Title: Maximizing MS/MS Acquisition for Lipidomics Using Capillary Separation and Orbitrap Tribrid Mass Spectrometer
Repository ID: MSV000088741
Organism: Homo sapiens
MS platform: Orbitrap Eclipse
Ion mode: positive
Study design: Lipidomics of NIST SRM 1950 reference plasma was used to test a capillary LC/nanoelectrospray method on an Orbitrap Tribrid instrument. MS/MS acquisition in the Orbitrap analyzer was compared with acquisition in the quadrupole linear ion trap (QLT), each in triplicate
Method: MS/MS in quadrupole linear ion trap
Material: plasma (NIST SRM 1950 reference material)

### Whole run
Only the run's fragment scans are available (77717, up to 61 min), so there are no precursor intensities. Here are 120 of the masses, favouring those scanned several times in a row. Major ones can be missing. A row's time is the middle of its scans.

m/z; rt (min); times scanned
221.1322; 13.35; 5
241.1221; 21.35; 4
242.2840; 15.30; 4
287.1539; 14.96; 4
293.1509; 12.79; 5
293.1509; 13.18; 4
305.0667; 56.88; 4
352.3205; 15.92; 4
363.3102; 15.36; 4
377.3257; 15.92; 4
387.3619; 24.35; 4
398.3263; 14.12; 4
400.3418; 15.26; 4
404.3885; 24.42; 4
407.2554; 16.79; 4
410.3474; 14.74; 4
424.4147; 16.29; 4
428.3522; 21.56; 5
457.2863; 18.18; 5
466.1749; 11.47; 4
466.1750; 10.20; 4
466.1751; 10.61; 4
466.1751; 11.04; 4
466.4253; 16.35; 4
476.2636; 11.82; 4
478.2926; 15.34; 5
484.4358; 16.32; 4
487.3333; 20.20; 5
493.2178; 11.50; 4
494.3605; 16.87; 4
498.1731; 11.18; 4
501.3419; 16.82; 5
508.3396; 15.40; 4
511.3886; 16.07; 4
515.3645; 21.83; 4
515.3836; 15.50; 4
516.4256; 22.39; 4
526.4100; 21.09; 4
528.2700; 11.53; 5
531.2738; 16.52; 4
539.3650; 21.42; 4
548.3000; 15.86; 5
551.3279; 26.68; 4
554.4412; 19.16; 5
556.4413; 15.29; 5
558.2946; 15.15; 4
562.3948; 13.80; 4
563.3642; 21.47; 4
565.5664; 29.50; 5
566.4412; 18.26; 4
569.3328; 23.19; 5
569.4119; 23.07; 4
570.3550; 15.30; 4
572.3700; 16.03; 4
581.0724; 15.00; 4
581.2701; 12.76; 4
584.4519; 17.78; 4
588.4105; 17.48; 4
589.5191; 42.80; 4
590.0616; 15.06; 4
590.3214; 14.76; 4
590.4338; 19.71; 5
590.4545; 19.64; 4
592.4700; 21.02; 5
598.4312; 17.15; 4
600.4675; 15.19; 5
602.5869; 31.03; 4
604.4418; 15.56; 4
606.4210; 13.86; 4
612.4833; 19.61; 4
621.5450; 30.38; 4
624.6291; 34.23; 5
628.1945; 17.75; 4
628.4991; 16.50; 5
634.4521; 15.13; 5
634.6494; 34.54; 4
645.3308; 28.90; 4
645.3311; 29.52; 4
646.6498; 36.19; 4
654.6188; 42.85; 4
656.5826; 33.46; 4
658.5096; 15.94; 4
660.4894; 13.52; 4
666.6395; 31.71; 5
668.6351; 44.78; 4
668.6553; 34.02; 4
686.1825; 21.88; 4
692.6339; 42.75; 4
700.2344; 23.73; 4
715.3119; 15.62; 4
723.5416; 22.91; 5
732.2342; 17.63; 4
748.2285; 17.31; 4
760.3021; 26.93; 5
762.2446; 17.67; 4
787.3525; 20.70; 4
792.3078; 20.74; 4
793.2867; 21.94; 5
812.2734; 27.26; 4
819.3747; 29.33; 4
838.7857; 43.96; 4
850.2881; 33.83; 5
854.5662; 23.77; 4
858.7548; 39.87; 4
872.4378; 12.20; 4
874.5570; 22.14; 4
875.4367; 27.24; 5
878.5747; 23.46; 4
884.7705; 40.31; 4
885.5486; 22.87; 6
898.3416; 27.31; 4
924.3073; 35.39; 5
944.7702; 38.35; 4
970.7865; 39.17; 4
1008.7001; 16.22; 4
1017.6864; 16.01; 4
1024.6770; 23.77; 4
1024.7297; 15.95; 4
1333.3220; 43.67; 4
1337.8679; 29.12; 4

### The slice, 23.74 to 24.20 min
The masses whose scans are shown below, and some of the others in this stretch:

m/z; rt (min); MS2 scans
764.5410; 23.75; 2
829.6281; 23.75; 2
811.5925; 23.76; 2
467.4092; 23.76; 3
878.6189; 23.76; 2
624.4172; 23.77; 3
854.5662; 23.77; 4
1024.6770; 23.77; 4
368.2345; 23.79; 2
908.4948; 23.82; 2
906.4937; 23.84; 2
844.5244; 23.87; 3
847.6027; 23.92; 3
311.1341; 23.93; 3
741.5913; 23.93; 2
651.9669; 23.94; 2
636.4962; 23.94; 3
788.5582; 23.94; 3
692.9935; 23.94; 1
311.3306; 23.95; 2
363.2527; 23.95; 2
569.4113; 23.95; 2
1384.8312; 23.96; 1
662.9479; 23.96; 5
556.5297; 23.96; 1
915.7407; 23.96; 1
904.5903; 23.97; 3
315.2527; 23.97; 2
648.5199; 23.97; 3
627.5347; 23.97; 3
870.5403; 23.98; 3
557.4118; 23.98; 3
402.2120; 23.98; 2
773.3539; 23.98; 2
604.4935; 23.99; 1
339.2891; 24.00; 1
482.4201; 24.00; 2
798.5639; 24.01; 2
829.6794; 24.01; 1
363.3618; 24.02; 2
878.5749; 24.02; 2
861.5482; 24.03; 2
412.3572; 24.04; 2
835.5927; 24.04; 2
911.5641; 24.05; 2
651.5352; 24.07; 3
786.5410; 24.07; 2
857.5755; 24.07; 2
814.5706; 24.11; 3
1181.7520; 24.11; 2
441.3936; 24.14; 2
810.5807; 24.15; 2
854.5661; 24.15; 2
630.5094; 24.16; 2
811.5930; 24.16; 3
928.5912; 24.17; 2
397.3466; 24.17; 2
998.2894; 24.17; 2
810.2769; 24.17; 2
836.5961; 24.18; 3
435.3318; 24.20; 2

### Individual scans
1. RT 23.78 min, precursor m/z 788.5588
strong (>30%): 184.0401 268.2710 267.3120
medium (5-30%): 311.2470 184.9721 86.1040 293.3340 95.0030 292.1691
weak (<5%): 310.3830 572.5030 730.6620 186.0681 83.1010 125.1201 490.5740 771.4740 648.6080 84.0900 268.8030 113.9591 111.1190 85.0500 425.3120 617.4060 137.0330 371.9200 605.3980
Ion formula probably C46H79NO7P+.

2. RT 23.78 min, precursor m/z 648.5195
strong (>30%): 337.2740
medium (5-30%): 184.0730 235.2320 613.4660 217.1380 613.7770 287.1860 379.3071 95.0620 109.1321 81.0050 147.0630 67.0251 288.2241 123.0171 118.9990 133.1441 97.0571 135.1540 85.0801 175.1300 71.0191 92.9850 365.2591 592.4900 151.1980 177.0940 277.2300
Ion formula probably C39H70NO6+.

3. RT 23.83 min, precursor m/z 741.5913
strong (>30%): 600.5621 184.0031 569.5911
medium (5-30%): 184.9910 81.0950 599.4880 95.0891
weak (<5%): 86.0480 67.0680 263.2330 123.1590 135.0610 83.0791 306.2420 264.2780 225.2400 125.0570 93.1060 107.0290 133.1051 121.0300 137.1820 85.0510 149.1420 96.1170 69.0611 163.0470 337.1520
Tentatively the lipid PE-Cer 40:3;O2 (C42H81N2O6P, [M+H]+).

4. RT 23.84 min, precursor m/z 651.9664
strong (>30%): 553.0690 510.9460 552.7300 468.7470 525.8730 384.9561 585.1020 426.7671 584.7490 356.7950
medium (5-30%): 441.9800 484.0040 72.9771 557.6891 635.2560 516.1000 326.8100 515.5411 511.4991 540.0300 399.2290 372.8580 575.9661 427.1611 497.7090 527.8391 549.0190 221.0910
Reads as inorganic or metal-containing ion.

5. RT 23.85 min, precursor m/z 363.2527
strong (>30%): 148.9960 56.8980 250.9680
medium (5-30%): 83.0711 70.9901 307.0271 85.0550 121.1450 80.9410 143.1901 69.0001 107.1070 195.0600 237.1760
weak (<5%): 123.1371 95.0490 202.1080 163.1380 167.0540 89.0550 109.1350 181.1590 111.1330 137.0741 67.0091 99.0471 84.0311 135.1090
Ion formula probably C22H35O4+. A better scan would help confirm this. Much of the strong signal is not assigned to this ion.

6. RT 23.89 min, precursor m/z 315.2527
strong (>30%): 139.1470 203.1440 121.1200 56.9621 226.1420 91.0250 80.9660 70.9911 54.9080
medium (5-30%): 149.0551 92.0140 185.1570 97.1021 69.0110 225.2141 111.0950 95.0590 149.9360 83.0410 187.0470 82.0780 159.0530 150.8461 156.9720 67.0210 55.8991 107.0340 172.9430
Ion formula probably C18H35O4+. Much of the strong signal is not assigned to this ion.

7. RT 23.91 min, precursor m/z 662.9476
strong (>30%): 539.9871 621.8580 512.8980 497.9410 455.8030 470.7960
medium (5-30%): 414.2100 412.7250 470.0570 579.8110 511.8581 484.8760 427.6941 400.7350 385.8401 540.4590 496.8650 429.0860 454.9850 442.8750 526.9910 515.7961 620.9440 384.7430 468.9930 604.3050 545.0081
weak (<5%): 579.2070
Reads as inorganic or metal-containing ion.

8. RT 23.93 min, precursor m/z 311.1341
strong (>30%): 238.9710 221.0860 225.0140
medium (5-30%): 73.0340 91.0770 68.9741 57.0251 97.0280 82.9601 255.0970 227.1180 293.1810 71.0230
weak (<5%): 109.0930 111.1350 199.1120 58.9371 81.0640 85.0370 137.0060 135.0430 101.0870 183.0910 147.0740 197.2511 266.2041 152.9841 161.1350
Reads as siloxane background ion. A better scan would help confirm this.

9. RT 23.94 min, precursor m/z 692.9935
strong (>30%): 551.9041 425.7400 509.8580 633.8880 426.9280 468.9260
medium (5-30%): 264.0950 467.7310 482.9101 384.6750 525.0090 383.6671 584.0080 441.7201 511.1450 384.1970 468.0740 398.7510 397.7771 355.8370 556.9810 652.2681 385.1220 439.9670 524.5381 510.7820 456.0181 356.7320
Reads as inorganic or metal-containing ion.

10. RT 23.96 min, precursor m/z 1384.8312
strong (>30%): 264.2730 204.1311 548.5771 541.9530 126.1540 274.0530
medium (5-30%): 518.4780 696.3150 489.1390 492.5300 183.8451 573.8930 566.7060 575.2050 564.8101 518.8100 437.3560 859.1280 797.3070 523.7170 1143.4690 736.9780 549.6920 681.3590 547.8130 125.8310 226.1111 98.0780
Ion C67H122N3O26+, likely [M+H]+ of C67H121N3O26; structure open. Much of the strong signal is not assigned to this ion.

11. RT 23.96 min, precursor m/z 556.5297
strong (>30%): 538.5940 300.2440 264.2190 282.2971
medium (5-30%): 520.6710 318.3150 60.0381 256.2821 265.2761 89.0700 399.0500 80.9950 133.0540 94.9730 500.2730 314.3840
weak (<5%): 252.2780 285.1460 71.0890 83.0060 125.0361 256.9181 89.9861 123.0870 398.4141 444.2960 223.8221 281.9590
Ion formula probably C34H70NO4+. Much of the strong signal is not assigned to this ion.

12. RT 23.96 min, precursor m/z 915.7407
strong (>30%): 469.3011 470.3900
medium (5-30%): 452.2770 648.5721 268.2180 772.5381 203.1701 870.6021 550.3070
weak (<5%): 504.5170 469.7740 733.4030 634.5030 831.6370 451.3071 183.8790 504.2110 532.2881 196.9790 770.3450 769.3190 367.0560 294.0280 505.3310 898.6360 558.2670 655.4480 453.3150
Ion formula probably C58H100NaO6+. This ion alone may not settle the call. Much of the strong signal is not assigned to this ion.

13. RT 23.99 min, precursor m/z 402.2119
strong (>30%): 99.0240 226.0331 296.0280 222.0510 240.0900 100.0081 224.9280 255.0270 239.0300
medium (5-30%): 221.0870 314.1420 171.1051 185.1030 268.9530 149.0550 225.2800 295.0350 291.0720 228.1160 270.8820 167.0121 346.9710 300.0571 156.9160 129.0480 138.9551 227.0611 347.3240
Reads as siloxane background ion. A better scan would help confirm this.

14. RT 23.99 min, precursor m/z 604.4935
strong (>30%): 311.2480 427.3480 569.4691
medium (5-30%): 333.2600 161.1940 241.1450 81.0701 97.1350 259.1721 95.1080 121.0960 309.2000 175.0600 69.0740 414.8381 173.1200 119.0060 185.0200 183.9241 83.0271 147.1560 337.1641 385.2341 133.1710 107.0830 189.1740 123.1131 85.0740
Ion formula probably C37H66NO5+.

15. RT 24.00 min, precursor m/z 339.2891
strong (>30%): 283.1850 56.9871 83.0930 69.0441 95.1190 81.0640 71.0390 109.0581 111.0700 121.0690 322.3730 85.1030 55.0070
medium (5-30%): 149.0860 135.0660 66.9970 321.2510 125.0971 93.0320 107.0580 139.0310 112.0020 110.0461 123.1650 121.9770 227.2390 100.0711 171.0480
Formula: undetermined. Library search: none.

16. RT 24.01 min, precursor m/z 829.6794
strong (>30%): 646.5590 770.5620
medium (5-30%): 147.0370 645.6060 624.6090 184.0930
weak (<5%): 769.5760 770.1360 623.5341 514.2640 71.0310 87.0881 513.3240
Ion formula probably C47H94N2O7P+. A better scan would help confirm this.

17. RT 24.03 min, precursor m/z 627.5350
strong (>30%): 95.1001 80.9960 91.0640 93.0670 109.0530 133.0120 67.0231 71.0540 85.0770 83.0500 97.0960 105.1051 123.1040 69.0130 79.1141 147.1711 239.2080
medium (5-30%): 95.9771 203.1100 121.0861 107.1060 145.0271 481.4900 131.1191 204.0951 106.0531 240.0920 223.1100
Ion formula probably C41H71O4+. Much of the strong signal is not assigned to this ion.

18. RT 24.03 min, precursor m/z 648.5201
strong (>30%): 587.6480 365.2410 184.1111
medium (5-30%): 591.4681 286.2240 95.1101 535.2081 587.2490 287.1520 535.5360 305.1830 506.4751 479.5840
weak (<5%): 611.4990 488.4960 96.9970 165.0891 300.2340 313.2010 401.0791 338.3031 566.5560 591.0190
Ion formula probably C39H70NO6+. This ion alone may not settle the call.

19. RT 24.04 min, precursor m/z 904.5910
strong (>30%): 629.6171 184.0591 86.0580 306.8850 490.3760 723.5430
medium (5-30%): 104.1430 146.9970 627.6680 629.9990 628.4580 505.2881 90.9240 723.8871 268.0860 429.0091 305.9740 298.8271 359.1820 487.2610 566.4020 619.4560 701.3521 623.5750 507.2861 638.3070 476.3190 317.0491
Ion formula probably C47H87NO13P+. A better scan would help confirm this.

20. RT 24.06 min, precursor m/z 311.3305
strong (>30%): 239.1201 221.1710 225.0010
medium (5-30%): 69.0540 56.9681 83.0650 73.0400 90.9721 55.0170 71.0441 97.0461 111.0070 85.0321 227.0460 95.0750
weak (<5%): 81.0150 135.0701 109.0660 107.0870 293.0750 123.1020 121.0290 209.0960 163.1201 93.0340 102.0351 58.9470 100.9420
Formula: undetermined. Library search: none.

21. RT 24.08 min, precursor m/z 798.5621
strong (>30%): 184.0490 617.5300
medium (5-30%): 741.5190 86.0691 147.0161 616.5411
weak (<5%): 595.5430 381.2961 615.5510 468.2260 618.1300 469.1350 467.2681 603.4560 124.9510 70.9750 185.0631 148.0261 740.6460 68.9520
Probably PC 34:1;O, C42H82NO9P, as [M+Na]+. This ion alone may not settle the call.
Assigned peaks:
  381.2961 C21H42NaO4+

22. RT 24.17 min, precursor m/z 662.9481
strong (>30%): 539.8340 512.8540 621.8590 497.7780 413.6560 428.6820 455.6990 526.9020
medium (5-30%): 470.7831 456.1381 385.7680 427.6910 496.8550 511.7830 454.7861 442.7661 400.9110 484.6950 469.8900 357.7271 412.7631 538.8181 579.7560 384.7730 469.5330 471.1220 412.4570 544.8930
Reads as inorganic or metal-containing ion.

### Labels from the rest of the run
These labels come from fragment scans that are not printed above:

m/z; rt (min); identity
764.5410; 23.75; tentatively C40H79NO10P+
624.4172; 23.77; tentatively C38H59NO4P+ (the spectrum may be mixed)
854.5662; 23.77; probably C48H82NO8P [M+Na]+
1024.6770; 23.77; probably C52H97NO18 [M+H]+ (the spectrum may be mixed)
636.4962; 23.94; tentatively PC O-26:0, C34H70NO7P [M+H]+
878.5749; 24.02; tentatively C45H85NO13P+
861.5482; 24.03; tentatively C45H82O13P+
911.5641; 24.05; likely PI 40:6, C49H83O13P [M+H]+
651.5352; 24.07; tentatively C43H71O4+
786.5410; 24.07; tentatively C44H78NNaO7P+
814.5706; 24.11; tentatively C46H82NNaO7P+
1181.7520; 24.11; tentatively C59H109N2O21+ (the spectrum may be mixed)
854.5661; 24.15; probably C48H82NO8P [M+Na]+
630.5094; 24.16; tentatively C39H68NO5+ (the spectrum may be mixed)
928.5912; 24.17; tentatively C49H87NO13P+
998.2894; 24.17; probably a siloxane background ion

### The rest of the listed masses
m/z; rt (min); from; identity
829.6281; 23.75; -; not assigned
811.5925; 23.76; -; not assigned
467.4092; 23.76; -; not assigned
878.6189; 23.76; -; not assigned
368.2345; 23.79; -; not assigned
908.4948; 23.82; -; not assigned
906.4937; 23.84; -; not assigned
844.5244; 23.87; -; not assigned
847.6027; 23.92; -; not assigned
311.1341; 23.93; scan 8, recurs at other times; probably a siloxane background ion (perhaps background, or a peak's tail)
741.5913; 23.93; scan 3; tentatively PE-Cer 40:3;O2, C42H81N2O6P [M+H]+
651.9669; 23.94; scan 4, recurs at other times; probably an inorganic or metal-containing ion (perhaps background, or a peak's tail)
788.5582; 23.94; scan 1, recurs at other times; tentatively C46H79NO7P+ (perhaps background, or a peak's tail)
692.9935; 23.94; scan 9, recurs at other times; probably an inorganic or metal-containing ion (perhaps background, or a peak's tail)
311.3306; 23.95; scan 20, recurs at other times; not assigned (perhaps background, or a peak's tail)
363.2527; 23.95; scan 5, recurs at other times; tentatively C22H35O4+ (the spectrum may be mixed) (perhaps background, or a peak's tail)
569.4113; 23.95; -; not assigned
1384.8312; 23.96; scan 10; probably C67H121N3O26 [M+H]+ (the spectrum may be mixed)
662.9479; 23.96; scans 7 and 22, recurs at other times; probably an inorganic or metal-containing ion (perhaps background, or a peak's tail)
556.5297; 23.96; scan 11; tentatively C34H70NO4+ (the spectrum may be mixed)
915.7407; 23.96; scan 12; tentatively C58H100NaO6+ (the spectrum may be mixed)
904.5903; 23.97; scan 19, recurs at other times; tentatively C47H87NO13P+ (perhaps background, or a peak's tail)
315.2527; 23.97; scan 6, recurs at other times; tentatively C18H35O4+ (the spectrum may be mixed) (perhaps background, or a peak's tail)
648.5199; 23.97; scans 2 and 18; tentatively C39H70NO6+
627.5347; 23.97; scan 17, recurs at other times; tentatively C41H71O4+ (the spectrum may be mixed) (perhaps background, or a peak's tail)
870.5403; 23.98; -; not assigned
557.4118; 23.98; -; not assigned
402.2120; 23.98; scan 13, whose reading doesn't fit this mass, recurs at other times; not assigned (perhaps background, or a peak's tail)
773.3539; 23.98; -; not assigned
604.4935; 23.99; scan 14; tentatively C37H66NO5+
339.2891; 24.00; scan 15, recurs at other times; not assigned (perhaps background, or a peak's tail)
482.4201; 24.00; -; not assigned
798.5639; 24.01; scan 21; likely PC 34:1;O, C42H82NO9P [M+Na]+
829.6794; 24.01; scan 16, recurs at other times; tentatively C47H94N2O7P+ (perhaps background, or a peak's tail)
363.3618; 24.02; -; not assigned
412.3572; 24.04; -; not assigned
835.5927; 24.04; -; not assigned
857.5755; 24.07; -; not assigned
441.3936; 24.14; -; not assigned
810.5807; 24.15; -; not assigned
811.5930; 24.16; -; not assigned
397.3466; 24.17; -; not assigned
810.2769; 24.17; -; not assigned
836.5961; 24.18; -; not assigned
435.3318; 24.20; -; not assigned